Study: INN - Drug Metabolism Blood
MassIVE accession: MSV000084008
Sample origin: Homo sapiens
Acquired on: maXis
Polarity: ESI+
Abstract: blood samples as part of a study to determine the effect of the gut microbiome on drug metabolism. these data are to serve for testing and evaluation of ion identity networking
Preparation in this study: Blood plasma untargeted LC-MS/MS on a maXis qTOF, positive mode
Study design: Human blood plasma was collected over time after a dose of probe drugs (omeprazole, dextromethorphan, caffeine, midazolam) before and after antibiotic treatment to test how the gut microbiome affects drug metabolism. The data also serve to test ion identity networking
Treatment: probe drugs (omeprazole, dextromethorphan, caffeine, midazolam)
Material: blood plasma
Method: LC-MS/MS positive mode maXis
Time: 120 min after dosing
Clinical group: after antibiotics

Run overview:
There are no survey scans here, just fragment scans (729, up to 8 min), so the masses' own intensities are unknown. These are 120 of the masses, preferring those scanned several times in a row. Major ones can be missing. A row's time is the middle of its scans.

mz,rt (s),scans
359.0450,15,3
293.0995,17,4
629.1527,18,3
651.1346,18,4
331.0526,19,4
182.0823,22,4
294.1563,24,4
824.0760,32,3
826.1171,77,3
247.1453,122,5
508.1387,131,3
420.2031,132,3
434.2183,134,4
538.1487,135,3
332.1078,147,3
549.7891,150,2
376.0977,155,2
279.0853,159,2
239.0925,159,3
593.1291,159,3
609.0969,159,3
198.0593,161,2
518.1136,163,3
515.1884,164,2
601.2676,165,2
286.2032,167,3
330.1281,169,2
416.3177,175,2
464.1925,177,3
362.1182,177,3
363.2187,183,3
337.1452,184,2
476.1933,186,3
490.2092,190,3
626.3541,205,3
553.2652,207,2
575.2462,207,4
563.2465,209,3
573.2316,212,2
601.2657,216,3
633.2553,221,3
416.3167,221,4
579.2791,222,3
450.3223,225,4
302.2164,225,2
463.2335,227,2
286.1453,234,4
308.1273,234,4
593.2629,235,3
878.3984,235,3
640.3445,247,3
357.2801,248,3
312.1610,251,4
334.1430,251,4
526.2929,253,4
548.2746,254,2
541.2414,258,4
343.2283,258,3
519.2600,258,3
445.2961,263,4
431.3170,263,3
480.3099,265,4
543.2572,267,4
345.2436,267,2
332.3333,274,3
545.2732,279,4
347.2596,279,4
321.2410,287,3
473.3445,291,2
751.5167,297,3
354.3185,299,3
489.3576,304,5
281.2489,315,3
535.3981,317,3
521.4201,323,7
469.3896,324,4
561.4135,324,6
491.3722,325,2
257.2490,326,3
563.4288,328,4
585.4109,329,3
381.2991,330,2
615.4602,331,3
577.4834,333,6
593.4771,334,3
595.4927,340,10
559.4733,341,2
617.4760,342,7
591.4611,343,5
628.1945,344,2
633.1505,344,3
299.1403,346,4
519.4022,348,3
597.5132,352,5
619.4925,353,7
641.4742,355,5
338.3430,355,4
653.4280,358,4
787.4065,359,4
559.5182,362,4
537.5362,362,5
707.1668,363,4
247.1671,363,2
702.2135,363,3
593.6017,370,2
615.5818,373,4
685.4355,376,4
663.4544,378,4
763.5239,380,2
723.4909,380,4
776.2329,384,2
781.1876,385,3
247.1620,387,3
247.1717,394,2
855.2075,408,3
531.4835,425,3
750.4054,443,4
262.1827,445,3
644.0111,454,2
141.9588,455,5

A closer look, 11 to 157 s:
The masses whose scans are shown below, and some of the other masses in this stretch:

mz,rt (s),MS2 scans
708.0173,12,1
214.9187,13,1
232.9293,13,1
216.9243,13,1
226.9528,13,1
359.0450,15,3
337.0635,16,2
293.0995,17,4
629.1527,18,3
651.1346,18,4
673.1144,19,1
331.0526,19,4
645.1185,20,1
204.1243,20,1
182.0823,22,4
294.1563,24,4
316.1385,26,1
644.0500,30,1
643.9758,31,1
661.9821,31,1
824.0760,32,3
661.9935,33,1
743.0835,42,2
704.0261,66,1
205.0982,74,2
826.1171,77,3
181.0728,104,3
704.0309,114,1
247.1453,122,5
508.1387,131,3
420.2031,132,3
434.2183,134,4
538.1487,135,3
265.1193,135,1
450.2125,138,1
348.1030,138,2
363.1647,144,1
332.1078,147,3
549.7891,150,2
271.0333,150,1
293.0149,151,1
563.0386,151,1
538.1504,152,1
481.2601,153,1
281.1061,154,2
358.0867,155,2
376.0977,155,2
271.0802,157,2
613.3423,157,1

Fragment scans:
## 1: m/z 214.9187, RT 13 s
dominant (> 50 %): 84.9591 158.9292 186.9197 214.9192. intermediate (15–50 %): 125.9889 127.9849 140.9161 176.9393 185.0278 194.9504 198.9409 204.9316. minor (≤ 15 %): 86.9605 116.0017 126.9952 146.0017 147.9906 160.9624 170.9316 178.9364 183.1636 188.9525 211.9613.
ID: Likely inorganic or metal-containing ion. Estimated probability 0.80.

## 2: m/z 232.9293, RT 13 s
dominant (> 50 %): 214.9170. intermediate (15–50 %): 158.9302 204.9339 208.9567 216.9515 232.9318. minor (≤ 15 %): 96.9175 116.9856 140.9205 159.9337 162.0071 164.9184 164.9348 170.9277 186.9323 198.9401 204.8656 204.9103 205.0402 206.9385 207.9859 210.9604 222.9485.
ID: Likely inorganic or metal-containing ion. A better scan would help confirm this. Estimated probability 0.78.

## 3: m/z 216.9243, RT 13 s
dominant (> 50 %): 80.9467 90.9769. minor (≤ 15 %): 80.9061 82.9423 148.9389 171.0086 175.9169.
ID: Likely salt cluster ion: C2O2ClF3Na3+. Estimated probability 0.97.

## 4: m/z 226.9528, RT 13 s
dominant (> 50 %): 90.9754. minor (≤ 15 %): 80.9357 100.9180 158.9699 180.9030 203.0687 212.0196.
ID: Likely salt cluster ion. A better scan would help confirm this. Estimated probability 0.95.

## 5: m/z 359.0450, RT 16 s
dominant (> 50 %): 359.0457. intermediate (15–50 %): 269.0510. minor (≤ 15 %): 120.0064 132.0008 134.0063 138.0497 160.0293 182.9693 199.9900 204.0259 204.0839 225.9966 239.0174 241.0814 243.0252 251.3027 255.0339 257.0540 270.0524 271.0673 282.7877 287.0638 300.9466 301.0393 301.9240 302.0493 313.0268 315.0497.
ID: Unassigned.

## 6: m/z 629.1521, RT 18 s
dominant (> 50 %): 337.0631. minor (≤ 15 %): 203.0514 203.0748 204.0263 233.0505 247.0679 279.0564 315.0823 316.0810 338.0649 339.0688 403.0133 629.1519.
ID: Formula candidates: C30H29O15+ 0.38.

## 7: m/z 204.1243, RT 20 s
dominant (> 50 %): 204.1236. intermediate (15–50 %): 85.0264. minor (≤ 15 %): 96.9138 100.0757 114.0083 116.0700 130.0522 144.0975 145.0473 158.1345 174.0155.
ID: Composition C9H18NO4+; not identified further.

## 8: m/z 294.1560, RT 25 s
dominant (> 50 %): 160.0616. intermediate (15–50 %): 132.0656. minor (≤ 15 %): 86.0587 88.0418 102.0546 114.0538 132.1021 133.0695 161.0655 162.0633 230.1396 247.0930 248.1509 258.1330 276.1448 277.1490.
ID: C12H24NO7+; most likely C12H23NO7 as [M+H]+. No structure assigned. Estimated probability 0.77.
Peak assignments: 132.0656: C5H10NO3+ (C7H14O4 lost); 160.0616: C6H10NO4+ (C6H14O3 lost); 258.1330: C12H20NO5+ (2 H2O lost); 276.1448: C12H22NO6+ (H2O lost)

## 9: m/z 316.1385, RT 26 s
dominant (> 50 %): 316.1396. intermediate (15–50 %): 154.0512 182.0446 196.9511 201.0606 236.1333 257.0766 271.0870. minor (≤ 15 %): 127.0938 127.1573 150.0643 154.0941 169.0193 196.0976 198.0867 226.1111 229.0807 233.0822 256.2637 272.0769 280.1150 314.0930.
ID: Appears at about the same time as scan 8, and together they fit one molecule, C12H23NO7, as [M+H]+ there and [M+Na]+ here. So this ion is probably C12H23NNaO7+.

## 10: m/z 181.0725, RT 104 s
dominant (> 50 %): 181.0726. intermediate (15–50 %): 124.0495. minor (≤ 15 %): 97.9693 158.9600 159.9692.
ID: Composition C7H9N4O2+; not identified further. A better scan would help confirm this.

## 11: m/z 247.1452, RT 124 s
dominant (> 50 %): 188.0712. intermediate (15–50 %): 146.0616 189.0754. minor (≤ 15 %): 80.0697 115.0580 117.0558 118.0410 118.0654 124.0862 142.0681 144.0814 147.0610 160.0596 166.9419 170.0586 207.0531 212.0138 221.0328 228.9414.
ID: Composition C14H19N2O2+; not identified further. Estimated probability 1.00. Likely class: Carboxylic acids and derivatives.
Peak assignments: 144.0814: C10H10N+ (C4H9NO2 lost); 146.0616: C9H8NO+ (C5H11NO lost); 188.0712: C11H10NO2+ (C3H9N lost)

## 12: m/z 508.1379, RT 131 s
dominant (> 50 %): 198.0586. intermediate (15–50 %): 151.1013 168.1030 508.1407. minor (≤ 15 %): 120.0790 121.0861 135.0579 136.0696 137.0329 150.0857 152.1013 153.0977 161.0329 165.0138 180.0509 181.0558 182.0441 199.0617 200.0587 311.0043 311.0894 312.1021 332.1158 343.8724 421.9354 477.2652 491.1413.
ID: Best ion formula, uncertain: C22H26N3O9S+. Estimated probability 0.54.
Peak assignments: 168.1030: C9H14NO2+; 180.0509: C5H10NO6+; 198.0586: C9H12NO2S+; 200.0587: C5H14NO5S+; 508.1407: C22H26N3O9S+ precursor
Structure candidates for C22H25N3O9S [M+H]+, most likely first: COc1c(C)cnc(CS(=O)c2nc3ccc(OC4OC(C(=O)O)C(O)C(O)C4O)cc3[nH]2)c1C (in silico) (0.14); not listed (0.86)

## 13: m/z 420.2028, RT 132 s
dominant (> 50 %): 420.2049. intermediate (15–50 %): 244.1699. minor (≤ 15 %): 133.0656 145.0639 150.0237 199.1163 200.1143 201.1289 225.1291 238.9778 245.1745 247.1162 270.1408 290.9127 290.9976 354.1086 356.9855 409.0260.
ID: [M+H]+ of C22H29NO7; a weak lead is O=C(O)C1OC(Oc2ccc3c(c2)C24CCCCC2C(C3)NCC4)C(O)C(O)C1O or something close to it. A better scan would help confirm this. Estimated probability 0.60.
Peak assignments: 133.0656: C9H9O+; 201.1289: C14H17O+; 244.1699: C16H22NO+ (C6H8O6 lost); 420.2049: C22H30NO7+ precursor

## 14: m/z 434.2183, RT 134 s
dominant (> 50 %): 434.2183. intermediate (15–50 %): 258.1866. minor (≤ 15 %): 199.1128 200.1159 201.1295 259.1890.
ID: [M+H]+ of C23H31NO7; a weak lead is dextrorphan O-glucuronide, CN1CCC23CCCCC2C1Cc1ccc(OC2OC(C(=O)O)C(O)C(O)C2O)cc13 or something close to it. Estimated probability 0.68. Likely class: Morphinans.
Peak assignments: 199.1128: C14H15O+; 201.1295: C14H17O+; 258.1866: C17H24NO+ (C6H8O6 lost); 434.2183: C23H32NO7+ precursor

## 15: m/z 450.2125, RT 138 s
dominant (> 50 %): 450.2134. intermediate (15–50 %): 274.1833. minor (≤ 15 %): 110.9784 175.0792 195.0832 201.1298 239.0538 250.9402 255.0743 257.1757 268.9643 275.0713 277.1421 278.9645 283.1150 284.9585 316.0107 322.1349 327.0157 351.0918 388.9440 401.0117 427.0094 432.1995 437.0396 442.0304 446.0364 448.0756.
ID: Best ion formula, uncertain: C23H32NO8+. A better scan would help confirm this.

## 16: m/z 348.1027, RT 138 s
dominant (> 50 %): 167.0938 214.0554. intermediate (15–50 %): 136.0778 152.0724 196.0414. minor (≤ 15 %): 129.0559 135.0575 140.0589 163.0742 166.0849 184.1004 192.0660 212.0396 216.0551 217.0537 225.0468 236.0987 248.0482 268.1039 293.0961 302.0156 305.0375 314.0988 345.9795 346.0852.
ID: C16H18N3O4S+; most likely C16H17N3O4S as [M+H]+. No structure assigned. Estimated probability 0.95. Likely class: Benzimidazoles.
Peak assignments: 129.0559: C6H9O3+; 152.0724: C8H10NO2+ (C8H8N2O2S lost); 192.0660: C10H10NO3+ (C6H8N2OS lost); 212.0396: C9H10NO3S+ (C7H8N2O lost); 214.0554: C9H12NO3S+ (C7H6N2O lost); 217.0537: C9H13O4S+ (C7H5N3 lost); 293.0961: C14H17N2O3S+ (C2HNO lost)
Structure candidates for C16H17N3O4S [M+H]+, most likely first: COc1c(CO)cnc(CS(=O)c2nc3ccc(O)cc3[nH]2)c1C (in silico) (0.12); not listed (0.88)

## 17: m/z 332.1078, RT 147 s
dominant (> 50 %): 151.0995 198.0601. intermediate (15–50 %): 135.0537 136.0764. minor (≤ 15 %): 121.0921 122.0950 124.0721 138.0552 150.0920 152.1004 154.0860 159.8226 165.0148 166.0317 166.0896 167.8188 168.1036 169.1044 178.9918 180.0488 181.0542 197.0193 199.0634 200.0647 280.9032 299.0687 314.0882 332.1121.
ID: Likely COc1c(C)cnc(CS(=O)c2nc3ccc(O)cc3[nH]2)c1C (C16H17N3O3S, [M+H]+). Estimated probability 0.74.
Peak assignments: 136.0764: C8H10NO+ (*c1ncc(C)c(OC)c1C); 150.0920: C9H12NO+ (*Cc1ncc(C)c(OC)c1C); 168.1036: C9H14NO2+ (C7H4N2OS lost); 180.0488: C9H10NOS+ (C7H8N2O2 lost); 198.0601: C9H12NO2S+ (*S(=O)Cc1ncc(C)c(OC)c1C)
Structure candidates for C16H17N3O3S [M+H]+, most likely first: COc1c(C)cnc(CS(=O)c2nc3ccc(O)cc3[nH]2)c1C (0.74); COc1c(C)cnc(CS(=O)c2nc3c([nH]2)C=CCC3=O)c1C (0.03); not listed (0.23)

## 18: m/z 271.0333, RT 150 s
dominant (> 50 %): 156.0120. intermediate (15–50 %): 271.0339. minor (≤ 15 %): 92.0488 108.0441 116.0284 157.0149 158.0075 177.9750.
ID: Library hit: sulfamethizole; C9H10N4O2S2; [M+H]+; c1cc(S(=O)(=O)Nc2nnc(C)s2)ccc1N.
Peak assignments: 92.0488: C6H6N+ (*c1ccc(N)cc1); 108.0441: C6H6NO+ (C3H5N3OS2 lost); 116.0284: C3H6N3S+ (C6H5NO2S lost); 156.0120: C6H6NO2S+ (*S(=O)(=O)c1ccc(N)cc1); 271.0339: C9H11N4O2S2+ precursor

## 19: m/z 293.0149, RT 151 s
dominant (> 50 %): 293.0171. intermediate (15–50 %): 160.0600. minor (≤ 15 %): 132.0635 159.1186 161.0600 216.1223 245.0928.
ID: Elutes with scan 18, and together they fit one molecule, C9H10N4O2S2, as [M+H]+ there and [M+Na]+ here. Likely sulfamethizole, Cc1nnc(NS(=O)(=O)c2ccc(N)cc2)s1 (C9H10N4O2S2, [M+Na]+). Estimated probability 0.87. Likely class: Benzene and substituted derivatives. Another ion of the same compound would help confirm this.

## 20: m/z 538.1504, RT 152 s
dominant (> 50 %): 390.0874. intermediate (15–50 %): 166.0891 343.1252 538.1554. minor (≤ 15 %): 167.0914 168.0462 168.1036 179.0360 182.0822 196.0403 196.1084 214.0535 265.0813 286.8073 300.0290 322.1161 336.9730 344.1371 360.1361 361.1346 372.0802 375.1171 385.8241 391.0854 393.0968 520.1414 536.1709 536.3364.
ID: C23H27N3O10S, [M+H]+: COc1ccc2[nH]c(S(=O)Cc3ncc(COC4OC(C(=O)O)C(O)C(O)C4O)c(OC)c3C)nc2c1 or an isomer (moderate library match).
Peak assignments: 166.0891: C6H16NO2S+; 214.0535: C9H12NO3S+; 372.0802: C21H14N3O2S+; 390.0874: C15H20NO9S+ (C8H8N2O lost); 520.1414: C23H26N3O9S+ (H2O lost); 538.1554: C23H28N3O10S+ precursor

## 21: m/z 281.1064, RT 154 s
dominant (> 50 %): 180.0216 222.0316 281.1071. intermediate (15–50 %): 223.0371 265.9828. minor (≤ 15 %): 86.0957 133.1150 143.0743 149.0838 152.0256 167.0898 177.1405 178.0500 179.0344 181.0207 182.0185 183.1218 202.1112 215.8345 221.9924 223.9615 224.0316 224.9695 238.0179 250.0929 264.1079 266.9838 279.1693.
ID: Composition C14H18ClN2O2+; not identified further. Estimated probability 0.91.
Peak assignments: 86.0957: C5H12N+ (C9H6ClNO2 lost); 149.0838: C6H14ClN2+ (C8H4O2 lost); 152.0256: C8H7ClN+ (C6H11NO2 lost); 180.0216: C9H7ClNO+ (C5H11NO lost); 222.0316: C11H9ClNO2+ (C3H9N lost); 281.1071: C14H18ClN2O2+ precursor

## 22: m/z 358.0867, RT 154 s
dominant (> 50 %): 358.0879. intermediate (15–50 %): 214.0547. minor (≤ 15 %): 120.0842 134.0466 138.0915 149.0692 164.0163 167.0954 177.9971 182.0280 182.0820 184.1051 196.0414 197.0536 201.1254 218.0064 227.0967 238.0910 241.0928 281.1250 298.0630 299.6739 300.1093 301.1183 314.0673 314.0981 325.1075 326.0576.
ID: Best ion formula, uncertain: C17H16N3O4S+. A better scan would help confirm this. Estimated probability 0.85.
Peak assignments: 134.0466: C4H8NO4+; 164.0163: C8H6NOS+ (C9H10N2O3 lost); 182.0280: C8H8NO2S+ (C9H8N2O2 lost); 182.0820: C9H12NO3+ (C8H4N2OS lost); 214.0547: C9H12NO3S+ (C8H4N2O lost); 298.0630: C15H12N3O2S+ (C2H4O2 lost); 314.0981: C16H16N3O2S+ (CO2 lost); 358.0879: C17H16N3O4S+ precursor

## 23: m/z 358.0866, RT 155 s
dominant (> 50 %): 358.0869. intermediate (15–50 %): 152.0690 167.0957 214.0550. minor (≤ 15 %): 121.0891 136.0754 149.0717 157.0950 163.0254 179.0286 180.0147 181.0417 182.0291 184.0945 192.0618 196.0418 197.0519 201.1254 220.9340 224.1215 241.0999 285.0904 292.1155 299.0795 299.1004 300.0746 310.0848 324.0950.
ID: Best ion formula, uncertain: C17H16N3O4S+. Estimated probability 0.66.
Peak assignments: 136.0754: C8H10NO+; 149.0717: C8H9N2O+; 179.0286: C8H7N2OS+ (C9H9NO3 lost); 182.0291: C8H8NO2S+ (C9H8N2O2 lost); 214.0550: C9H12NO3S+ (C8H4N2O lost); 241.0999: C14H13N2O2+ (C3H3NO2S lost); 285.0904: C15H13N2O4+ (C2H3NS lost); 310.0848: C16H12N3O4+ (CH4S lost); 358.0869: C17H16N3O4S+ precursor

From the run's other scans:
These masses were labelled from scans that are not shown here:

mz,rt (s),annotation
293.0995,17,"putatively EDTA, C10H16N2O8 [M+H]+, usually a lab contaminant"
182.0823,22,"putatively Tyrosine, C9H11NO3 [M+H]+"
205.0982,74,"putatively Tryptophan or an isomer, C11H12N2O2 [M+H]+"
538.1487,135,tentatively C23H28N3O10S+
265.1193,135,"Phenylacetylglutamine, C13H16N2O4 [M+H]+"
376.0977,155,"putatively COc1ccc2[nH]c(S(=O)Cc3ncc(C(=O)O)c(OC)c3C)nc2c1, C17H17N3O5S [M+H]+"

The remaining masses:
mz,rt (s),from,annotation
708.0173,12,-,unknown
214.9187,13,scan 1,probably an inorganic or metal-containing ion
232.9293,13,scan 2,probably an inorganic or metal-containing ion
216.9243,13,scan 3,probably a salt cluster ion
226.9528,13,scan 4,probably a salt cluster ion
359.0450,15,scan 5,unknown
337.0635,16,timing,"probably [M+2Na-H]+ of the molecule that gives 293.0995 (putatively EDTA), usually a lab contaminant"
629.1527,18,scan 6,unknown
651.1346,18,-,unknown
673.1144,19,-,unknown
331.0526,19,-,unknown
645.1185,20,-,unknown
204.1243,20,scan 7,probably C9H18NO4+
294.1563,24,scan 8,probably C12H23NO7 [M+H]+
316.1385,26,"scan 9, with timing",probably [M+Na]+ of the molecule that gives 294.1563 (C12H23NO7)
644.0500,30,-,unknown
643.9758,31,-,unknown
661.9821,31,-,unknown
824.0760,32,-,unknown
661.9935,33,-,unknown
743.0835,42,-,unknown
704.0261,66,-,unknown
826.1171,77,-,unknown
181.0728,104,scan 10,probably C7H9N4O2+
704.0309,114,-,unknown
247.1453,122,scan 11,C14H19N2O2+
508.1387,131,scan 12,tentatively C22H26N3O9S+
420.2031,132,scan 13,"tentatively O=C(O)C1OC(Oc2ccc3c(c2)C24CCCCC2C(C3)NCC4)C(O)C(O)C1O or an isomer, C22H29NO7 [M+H]+"
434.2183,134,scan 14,"tentatively dextrorphan O-glucuronide or an isomer, C23H31NO7 [M+H]+"
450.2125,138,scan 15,tentatively C23H32NO8+
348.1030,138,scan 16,probably C16H17N3O4S [M+H]+
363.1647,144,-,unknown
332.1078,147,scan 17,"likely COc1c(C)cnc(CS(=O)c2nc3ccc(O)cc3[nH]2)c1C, C16H17N3O3S [M+H]+"
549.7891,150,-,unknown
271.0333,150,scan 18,"putatively sulfamethizole, C9H10N4O2S2 [M+H]+, often an added standard"
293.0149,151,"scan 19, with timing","probably [M+Na]+ of the molecule that gives 271.0333 (putatively sulfamethizole), often an added standard"
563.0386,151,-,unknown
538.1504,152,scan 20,"tentatively COc1ccc2[nH]c(S(=O)Cc3ncc(COC4OC(C(=O)O)C(O)C(O)C4O)c(OC)c3C)nc2c1 or an isomer, C23H27N3O10S [M+H]+"
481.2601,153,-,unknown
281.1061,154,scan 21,C14H18ClN2O2+
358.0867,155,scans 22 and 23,tentatively C17H16N3O4S+
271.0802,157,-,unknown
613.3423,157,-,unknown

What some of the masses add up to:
- At 17 s, 2 masses probably come from one molecule, putatively EDTA (C10H16N2O8), usually a lab contaminant: 293.0995 [M+H]+ and 337.0635 [M+2Na-H]+.
- At 24 s, 2 masses probably come from one molecule, C12H23NO7: 294.1563 [M+H]+ and 316.1385 [M+Na]+.
- At 150 s, 2 masses probably come from one molecule, putatively sulfamethizole (C9H10N4O2S2), often an added standard: 271.0333 [M+H]+ and 293.0149 [M+Na]+.